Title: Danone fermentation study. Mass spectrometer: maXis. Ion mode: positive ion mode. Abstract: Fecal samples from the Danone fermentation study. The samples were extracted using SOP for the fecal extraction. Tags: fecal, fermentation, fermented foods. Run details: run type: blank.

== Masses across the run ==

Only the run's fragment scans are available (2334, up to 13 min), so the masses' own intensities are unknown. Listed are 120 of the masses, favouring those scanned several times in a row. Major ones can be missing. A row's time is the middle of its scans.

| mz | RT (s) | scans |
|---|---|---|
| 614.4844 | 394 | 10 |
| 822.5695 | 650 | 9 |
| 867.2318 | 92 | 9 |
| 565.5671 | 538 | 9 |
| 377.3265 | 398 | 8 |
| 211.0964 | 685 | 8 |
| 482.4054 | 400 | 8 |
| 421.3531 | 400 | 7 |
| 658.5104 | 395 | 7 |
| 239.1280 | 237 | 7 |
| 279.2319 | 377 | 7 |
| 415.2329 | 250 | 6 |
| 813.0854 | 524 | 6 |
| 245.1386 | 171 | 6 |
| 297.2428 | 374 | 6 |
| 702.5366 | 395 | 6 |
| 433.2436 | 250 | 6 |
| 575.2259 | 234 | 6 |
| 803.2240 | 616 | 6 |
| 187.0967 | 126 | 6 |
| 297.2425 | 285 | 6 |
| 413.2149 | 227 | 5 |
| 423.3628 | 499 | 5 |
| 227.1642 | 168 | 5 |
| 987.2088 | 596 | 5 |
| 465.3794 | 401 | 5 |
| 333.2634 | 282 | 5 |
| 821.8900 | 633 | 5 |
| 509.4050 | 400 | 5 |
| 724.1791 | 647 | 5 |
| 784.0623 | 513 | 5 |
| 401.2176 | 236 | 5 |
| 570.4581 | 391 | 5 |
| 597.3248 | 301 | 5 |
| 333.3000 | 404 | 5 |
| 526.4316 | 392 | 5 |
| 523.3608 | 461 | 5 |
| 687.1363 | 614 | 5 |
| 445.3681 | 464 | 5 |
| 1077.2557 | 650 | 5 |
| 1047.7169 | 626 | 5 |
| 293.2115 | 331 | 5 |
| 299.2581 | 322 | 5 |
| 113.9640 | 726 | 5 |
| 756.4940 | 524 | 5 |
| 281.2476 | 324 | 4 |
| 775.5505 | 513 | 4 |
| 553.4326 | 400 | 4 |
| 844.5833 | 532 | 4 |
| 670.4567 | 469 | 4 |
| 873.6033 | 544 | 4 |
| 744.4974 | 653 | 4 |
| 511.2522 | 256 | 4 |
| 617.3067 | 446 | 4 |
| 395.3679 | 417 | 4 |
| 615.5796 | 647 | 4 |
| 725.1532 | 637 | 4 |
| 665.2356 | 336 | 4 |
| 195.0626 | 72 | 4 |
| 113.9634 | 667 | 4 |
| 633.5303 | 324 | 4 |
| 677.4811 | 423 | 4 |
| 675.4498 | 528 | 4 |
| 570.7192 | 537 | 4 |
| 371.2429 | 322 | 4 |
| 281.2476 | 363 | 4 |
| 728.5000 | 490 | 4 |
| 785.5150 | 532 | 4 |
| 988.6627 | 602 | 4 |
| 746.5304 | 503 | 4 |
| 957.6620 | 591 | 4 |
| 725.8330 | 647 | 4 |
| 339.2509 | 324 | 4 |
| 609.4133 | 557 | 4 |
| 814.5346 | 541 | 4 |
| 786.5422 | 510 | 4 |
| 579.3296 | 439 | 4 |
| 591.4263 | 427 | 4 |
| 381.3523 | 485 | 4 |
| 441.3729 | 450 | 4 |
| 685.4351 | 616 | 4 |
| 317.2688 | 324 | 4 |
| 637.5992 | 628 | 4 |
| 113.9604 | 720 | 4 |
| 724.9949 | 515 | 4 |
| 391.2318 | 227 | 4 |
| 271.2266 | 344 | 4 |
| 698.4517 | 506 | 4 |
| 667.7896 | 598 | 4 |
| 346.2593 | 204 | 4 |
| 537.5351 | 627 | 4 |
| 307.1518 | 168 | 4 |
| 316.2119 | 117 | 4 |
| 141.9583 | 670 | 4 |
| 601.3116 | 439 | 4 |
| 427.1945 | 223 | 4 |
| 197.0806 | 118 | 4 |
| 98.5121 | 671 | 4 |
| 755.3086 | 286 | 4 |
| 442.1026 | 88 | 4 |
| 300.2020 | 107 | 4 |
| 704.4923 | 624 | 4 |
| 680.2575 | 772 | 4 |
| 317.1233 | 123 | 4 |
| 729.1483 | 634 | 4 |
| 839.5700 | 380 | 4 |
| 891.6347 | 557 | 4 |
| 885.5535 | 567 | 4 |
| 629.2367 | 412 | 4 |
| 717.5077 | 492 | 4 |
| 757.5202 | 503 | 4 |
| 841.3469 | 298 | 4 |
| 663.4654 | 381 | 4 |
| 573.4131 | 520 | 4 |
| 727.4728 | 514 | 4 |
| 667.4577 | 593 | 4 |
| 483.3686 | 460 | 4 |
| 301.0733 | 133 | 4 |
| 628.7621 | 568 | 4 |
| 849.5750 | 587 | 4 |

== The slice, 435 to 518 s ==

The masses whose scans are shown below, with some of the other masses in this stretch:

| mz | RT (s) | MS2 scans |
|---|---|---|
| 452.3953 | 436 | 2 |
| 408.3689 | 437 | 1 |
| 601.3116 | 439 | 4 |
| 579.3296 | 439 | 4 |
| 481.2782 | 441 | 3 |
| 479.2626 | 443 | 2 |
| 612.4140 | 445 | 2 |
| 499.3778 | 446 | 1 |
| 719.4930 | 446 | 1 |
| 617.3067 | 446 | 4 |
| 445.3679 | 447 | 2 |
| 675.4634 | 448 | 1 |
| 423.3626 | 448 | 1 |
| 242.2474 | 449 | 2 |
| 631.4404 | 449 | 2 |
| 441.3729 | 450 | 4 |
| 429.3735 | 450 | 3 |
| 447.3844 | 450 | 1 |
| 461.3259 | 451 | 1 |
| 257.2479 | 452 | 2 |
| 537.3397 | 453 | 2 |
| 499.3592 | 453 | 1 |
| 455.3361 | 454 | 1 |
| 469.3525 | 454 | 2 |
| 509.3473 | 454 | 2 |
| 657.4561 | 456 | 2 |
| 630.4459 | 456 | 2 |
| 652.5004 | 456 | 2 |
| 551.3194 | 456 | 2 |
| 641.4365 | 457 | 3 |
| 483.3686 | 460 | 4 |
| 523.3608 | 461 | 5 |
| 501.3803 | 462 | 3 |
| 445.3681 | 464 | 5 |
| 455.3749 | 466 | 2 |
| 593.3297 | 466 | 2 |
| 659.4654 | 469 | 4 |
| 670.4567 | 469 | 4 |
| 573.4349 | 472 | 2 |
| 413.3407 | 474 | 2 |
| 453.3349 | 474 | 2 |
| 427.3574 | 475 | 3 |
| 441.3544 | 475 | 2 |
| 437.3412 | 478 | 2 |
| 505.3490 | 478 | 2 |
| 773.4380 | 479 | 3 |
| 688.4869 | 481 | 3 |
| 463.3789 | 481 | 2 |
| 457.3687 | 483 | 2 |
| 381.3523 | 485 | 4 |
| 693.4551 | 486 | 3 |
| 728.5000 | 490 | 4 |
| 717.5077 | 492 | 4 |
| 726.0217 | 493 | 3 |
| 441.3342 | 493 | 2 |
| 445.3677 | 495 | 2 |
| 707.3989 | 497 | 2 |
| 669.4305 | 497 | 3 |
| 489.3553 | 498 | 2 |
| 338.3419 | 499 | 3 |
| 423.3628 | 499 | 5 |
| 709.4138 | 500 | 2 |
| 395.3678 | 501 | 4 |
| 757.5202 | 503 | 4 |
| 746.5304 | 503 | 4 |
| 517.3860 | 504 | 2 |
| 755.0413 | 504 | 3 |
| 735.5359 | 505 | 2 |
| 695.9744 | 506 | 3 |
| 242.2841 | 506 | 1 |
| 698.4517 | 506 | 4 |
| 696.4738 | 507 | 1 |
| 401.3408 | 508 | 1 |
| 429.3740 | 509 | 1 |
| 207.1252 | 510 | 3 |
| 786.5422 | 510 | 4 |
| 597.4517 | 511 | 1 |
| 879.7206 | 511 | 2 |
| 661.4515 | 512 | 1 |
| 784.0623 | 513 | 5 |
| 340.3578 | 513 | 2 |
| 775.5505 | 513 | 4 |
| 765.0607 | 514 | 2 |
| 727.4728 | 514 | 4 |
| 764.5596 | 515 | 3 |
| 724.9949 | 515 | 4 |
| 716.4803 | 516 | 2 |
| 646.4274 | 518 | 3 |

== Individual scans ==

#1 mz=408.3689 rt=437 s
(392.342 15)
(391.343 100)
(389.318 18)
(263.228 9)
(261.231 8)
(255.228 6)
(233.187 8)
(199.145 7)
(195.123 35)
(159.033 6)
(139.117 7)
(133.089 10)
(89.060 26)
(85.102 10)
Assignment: C22H50NO5+; most likely C22H46O5 as [M+NH4]+. No structure assigned.
Ranked candidates for C22H46O5 [M+NH4]+:
- 2-[2-[2-(2-tetradecoxyethoxy)ethoxy]ethoxy]ethanol, CCCCCCCCCCCCCCOCCOCCOCCOCCO (0.44)
- something else (0.56)
Assigned peaks:
- 85.102 C6H13+
- 195.123 C8H19O5+
- 391.343 C22H47O5+

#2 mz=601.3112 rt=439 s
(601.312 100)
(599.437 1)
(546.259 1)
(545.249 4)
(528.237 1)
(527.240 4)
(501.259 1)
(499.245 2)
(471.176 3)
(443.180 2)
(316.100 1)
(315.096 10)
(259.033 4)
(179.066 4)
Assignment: C28H51NaO10P+; most likely C28H51O10P as [M+Na]+. No structure assigned.
Assigned peaks:
- 259.033 C8H13NaO6P+
- 315.096 C12H21NaO6P+
- 443.180 C19H33NaO8P+
- 471.176 C20H33NaO9P+
- 527.240 C24H41NaO9P+
- 545.249 C24H43NaO10P+
- 601.312 C28H51NaO10P+ (precursor)

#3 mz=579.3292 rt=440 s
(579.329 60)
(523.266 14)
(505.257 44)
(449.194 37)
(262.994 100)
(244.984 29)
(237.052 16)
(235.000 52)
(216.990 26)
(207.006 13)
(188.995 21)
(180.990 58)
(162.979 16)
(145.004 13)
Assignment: Appears at about the same time as scan 2, and together they fit one molecule, C28H51O10P, as [M+Na]+ there and [M+H]+ here. That would make the ion C28H52O10P+.
Assigned peaks:
- 145.004 C5H6O3P+
- 162.979 C4H4O5P+
- 180.990 C4H6O6P+
- 188.995 C6H6O5P+
- 207.006 C6H8O6P+
- 216.990 C7H6O6P+
- 235.000 C7H8O7P+
- 237.052 C8H14O6P+
- 244.984 C8H6O7P+
- 262.994 C8H8O8P+
- 449.194 C20H34O9P+
- 505.257 C24H42O9P+
- 523.266 C24H44O10P+
- 579.329 C28H52O10P+ (precursor)

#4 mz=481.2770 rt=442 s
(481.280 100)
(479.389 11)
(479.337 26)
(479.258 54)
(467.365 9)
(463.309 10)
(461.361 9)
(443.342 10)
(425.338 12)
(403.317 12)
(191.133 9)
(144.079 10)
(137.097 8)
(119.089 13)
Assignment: Composition C24H42NaO8+; not identified further. Another ion of the same compound would help confirm this.

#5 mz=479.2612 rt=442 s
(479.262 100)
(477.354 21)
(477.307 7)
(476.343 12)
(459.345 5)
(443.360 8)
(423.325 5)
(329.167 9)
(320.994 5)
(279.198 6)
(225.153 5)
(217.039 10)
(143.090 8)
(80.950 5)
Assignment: Best ion formula, uncertain: C24H40NaO8+. This scan alone may not settle the call.

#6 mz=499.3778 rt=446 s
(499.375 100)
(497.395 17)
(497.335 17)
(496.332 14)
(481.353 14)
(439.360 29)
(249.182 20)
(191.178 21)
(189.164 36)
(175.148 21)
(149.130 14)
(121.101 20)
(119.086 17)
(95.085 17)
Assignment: By mass alone: 121.101 C9H13+, 119.086 C9H11+, 95.085 C7H11+.

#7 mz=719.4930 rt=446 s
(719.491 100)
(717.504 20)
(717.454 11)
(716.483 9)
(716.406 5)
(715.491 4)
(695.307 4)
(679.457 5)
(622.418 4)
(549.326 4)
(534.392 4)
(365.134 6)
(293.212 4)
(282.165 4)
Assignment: Best ion formula, uncertain: C36H72NaO12+. Another ion of the same compound would help confirm this.

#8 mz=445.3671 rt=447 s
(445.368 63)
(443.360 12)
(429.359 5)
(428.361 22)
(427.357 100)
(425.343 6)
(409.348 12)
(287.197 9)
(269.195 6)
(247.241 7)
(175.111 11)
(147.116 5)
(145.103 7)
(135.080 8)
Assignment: C29H49O3+; most likely C29H48O3 as [M+H]+. No structure assigned.
Assigned peaks:
- 135.080 C9H11O+
- 175.111 C12H15O+
- 247.241 C18H31+
- 409.348 C29H45O+
- 427.357 C29H47O2+
- 445.368 C29H49O3+ (precursor)

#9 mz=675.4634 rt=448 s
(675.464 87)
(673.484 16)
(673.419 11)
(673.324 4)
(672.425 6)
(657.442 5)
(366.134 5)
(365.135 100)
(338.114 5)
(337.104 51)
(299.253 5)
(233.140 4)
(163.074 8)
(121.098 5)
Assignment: Best ion formula, uncertain: C34H68NaO11+. Another ion of the same compound would help confirm this.

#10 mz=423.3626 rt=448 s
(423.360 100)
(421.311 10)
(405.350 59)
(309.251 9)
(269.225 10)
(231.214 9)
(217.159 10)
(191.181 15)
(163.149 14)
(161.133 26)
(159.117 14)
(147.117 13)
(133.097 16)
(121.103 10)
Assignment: Best ion formula, uncertain: C30H47O+.

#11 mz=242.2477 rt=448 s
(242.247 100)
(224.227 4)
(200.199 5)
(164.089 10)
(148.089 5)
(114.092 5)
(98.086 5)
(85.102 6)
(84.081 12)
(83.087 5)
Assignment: C15H32NO+; most likely C15H31NO as [M+H]+. No structure assigned.

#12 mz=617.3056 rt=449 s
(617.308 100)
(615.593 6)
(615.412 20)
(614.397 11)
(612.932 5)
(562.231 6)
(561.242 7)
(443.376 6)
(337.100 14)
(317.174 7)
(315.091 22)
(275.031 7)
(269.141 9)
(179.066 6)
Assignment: Precursor loses C4H8 to 561.242.

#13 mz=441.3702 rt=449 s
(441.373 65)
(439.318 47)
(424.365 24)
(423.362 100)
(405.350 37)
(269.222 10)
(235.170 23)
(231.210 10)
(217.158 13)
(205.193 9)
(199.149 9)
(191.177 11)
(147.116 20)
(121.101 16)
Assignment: C30H49O2+; most likely C30H48O2 as [M+H]+. No structure assigned.
Assigned peaks:
- 121.101 C9H13+
- 147.116 C11H15+
- 199.149 C15H19+
- 217.158 C15H21O+
- 231.210 C17H27+
- 235.170 C15H23O2+
- 405.350 C30H45+
- 423.362 C30H47O+
- 441.373 C30H49O2+ (precursor)

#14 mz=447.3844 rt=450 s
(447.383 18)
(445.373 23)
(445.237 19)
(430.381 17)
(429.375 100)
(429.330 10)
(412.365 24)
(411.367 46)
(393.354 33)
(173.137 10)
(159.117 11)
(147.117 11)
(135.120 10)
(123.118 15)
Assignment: Best ion formula, uncertain: C29H51O3+. Likely class: Steroids and steroid derivatives.
Assigned peaks:
- 123.118 C9H15+
- 147.117 C11H15+
- 159.117 C12H15+
- 393.354 C29H45+
- 429.375 C29H49O2+
- 447.383 C29H51O3+ (precursor)

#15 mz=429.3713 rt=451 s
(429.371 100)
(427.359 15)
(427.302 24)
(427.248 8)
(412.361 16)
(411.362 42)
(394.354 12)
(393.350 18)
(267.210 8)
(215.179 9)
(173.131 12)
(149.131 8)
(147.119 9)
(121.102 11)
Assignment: Best ion formula, uncertain: C29H49O2+.

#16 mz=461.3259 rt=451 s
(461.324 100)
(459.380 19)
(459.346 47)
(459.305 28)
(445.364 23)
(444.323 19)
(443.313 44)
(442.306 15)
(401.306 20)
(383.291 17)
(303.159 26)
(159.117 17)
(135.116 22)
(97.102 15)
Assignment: Best ion formula, uncertain: C28H45O5+.

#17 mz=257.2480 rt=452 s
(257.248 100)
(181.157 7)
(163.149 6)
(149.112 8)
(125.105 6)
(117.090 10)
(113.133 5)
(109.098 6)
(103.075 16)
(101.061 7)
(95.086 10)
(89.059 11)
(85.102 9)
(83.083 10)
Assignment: Composition C16H33O2+; not identified further.

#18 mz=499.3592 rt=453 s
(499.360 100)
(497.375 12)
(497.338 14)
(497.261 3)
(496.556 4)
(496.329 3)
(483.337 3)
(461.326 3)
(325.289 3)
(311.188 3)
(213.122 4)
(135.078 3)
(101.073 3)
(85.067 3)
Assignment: No confident match or formula.

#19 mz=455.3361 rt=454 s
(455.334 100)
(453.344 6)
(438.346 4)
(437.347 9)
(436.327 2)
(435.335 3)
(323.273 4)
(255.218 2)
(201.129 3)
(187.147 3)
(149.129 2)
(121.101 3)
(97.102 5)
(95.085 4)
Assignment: Best ion formula, uncertain: C26H47O6+. This spectrum alone may not be enough to confirm it.

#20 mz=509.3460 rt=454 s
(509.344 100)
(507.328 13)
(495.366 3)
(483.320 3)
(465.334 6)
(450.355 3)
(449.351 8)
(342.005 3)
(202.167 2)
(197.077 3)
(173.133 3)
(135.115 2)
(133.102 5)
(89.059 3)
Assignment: By mass alone: 173.133 C13H17+, 133.102 C10H13+, 89.059 C4H9O2+.

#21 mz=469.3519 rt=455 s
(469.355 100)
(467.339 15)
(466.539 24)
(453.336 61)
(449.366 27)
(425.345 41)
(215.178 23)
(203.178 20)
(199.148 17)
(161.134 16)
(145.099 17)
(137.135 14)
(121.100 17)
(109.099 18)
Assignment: By mass alone: 121.100 C9H13+.

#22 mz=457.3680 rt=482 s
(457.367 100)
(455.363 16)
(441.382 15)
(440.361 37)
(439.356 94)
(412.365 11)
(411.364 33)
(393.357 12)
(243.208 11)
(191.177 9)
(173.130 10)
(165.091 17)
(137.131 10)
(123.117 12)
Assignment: Composition C30H49O3+; not identified further.
Assigned peaks:
- 123.117 C9H15+
- 165.091 C10H13O2+
- 411.364 C29H47O+
- 439.356 C30H47O2+
- 457.367 C30H49O3+ (precursor)

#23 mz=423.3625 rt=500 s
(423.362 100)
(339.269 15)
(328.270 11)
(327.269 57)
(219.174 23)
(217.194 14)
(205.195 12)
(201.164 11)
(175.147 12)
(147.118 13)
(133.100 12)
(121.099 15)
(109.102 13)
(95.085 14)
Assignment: C30H47O+; most likely C30H46O as [M+H]+. No structure assigned.
Assigned peaks:
- 95.085 C7H11+
- 109.102 C8H13+
- 147.118 C11H15+
- 175.147 C13H19+
- 201.164 C15H21+
- 205.195 C15H25+
- 217.194 C16H25+
- 219.174 C15H23O+
- 327.269 C23H35O+
- 339.269 C24H35O+
- 423.362 C30H47O+ (precursor)

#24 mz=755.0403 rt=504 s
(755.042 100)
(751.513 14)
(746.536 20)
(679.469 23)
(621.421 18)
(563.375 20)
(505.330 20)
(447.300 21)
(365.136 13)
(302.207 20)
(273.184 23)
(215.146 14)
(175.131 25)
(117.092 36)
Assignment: By mass alone: 117.092 C6H13O2+.

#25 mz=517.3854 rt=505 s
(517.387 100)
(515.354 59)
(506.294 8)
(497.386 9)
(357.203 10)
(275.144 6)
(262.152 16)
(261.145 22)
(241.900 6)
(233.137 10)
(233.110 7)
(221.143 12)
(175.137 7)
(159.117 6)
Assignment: Composition C30H54NaO5+; not identified further. This scan alone may not settle the call.

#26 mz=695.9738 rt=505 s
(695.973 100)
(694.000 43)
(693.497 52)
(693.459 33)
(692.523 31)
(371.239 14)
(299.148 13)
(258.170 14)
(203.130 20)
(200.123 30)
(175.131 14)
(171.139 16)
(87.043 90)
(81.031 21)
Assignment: By mass alone: 171.139 C10H19O2+, 87.043 C4H7O2+.

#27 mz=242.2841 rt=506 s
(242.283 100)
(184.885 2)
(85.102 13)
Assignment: Best ion formula, uncertain: C16H36N+. This scan alone may not settle the call.
Assigned peaks:
- 85.102 C6H13+
- 242.283 C16H36N+ (precursor)

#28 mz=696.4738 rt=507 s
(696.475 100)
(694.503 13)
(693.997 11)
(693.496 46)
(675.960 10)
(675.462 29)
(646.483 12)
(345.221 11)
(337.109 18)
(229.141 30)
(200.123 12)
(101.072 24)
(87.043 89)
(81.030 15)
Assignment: By mass alone: 101.072 C4H9N2O+, 87.043 C4H7O2+.

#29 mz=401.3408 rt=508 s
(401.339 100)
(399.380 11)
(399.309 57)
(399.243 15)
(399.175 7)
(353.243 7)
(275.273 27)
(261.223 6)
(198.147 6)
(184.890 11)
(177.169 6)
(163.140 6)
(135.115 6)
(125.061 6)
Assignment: Best ion formula, uncertain: C27H45O2+.

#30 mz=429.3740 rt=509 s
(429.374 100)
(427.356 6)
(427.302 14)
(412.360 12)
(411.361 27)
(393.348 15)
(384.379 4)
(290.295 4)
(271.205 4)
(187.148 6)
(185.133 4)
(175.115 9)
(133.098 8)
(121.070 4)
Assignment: Best ion formula, uncertain: C29H49O2+.

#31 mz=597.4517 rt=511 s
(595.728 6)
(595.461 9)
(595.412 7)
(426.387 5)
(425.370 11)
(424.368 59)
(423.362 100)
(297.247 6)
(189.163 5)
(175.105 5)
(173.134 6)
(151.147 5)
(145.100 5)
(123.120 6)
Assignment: Best ion formula, uncertain: C38H61O5+.
Assigned peaks:
- 189.163 C14H21+
- 423.362 C30H47O+
- 424.368 C30H48O+•

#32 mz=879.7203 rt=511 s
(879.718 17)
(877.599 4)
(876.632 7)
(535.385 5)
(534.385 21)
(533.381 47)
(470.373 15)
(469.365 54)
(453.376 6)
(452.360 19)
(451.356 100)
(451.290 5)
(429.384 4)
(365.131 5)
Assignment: Best ion formula, uncertain: C58H96NaO4+.

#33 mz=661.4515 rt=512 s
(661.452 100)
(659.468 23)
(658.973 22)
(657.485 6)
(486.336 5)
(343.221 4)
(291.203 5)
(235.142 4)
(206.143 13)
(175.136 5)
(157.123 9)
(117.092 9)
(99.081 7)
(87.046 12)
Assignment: By mass alone: 157.123 C9H17O2+, 99.081 C6H11O+.

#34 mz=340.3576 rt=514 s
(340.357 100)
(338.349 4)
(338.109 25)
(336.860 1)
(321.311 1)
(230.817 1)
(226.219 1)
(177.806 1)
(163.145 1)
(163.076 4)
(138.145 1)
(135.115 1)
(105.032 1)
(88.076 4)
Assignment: Best ion formula, uncertain: C22H46NO+. This scan alone may not settle the call.

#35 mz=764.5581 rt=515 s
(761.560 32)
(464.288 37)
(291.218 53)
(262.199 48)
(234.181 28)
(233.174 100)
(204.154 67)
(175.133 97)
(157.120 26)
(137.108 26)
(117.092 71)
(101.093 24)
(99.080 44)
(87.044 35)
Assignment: Best ion formula, uncertain: C44H79NO7P+. This scan alone may not settle the call.

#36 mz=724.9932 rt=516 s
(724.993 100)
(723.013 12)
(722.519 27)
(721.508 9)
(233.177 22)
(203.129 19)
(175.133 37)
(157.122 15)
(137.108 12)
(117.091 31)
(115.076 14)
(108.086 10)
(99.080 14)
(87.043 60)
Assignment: By mass alone: 137.108 C8H13N2+, 115.076 C6H11O2+.

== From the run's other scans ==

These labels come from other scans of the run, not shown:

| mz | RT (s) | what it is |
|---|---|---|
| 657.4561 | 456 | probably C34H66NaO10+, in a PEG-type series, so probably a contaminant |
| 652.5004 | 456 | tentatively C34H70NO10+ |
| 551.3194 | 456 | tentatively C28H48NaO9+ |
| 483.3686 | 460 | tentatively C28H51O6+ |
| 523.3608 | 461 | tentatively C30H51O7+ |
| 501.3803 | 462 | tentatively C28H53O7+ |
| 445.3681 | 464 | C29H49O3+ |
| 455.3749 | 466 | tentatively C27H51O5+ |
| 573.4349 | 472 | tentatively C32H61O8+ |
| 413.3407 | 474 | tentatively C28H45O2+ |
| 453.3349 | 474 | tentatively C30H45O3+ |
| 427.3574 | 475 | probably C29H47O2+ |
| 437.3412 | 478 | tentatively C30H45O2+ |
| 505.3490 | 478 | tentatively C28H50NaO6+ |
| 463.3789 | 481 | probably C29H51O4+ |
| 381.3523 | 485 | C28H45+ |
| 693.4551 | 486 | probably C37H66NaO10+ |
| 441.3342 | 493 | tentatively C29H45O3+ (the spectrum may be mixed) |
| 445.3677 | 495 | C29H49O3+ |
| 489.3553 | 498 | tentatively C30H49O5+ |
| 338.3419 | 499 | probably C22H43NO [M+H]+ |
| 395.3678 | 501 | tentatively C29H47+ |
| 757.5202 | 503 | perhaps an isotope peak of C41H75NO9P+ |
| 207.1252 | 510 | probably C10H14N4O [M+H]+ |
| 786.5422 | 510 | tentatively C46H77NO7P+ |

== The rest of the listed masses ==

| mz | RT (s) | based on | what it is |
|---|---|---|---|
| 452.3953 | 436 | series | probably a PEG-type polymer or detergent, in a series with steps of C2H4O |
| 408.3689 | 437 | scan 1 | probably C22H46O5 [M+NH4]+, in a PEG-type series, so probably a contaminant |
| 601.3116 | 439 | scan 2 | probably C28H51O10P [M+Na]+ |
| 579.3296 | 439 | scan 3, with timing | probably [M+H]+ of the molecule that gives 601.3116 (C28H51O10P) |
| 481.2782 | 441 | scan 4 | probably C24H42NaO8+ |
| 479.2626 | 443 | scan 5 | tentatively C24H40NaO8+ |
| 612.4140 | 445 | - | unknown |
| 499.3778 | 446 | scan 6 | unknown |
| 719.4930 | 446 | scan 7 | tentatively C36H72NaO12+ |
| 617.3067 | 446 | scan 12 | unknown |
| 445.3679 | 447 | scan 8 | probably C29H48O3 [M+H]+ |
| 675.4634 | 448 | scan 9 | tentatively C34H68NaO11+ |
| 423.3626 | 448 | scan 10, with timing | probably [M+H-H2O]+ of the molecule that gives 441.3729 (C30H48O2) |
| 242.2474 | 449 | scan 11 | probably C15H31NO [M+H]+ |
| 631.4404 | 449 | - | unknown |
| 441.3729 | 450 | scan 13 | probably C30H48O2 [M+H]+ |
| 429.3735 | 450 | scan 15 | tentatively C29H49O2+ |
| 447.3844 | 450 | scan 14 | tentatively C29H51O3+ |
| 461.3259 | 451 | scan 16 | tentatively C28H45O5+ |
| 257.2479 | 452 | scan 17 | probably C16H33O2+ |
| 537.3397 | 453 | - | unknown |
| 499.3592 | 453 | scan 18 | unknown |
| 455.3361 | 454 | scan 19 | tentatively C26H47O6+ |
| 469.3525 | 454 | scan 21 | unknown |
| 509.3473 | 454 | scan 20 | unknown |
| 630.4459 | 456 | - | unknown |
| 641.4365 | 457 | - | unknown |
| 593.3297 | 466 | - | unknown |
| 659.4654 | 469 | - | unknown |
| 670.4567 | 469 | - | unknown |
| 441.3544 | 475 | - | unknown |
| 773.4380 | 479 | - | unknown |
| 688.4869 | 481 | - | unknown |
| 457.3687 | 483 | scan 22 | C30H49O3+ |
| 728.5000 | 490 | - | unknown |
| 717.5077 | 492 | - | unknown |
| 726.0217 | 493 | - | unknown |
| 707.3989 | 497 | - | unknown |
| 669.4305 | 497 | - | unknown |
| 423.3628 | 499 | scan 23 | probably C30H46O [M+H]+ |
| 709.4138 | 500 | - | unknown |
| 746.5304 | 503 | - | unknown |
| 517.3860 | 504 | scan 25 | probably C30H54NaO5+ |
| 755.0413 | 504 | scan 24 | unknown |
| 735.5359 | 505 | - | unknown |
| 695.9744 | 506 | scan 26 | unknown |
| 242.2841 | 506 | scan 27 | tentatively C16H36N+ |
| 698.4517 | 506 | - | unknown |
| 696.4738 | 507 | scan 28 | unknown |
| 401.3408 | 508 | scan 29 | tentatively C27H45O2+ |
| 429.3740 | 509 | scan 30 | tentatively C29H49O2+ |
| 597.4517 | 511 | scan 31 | tentatively C38H61O5+ |
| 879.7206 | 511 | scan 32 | tentatively C58H96NaO4+ |
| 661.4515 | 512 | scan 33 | unknown |
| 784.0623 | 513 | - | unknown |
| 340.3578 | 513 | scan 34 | tentatively C22H46NO+ |
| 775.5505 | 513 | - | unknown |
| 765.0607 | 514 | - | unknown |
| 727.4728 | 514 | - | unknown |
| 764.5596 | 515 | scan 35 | tentatively C44H79NO7P+ |
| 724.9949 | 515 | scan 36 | unknown |
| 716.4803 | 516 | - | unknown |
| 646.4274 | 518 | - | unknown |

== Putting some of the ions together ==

- At 439 s, 2 masses probably come from one molecule, C28H51O10P: 601.3116 [M+Na]+ and 579.3296 [M+H]+.
- At 450 s, 2 masses probably come from one molecule, C30H48O2: 441.3729 [M+H]+ and 423.3626 [M+H-H2O]+.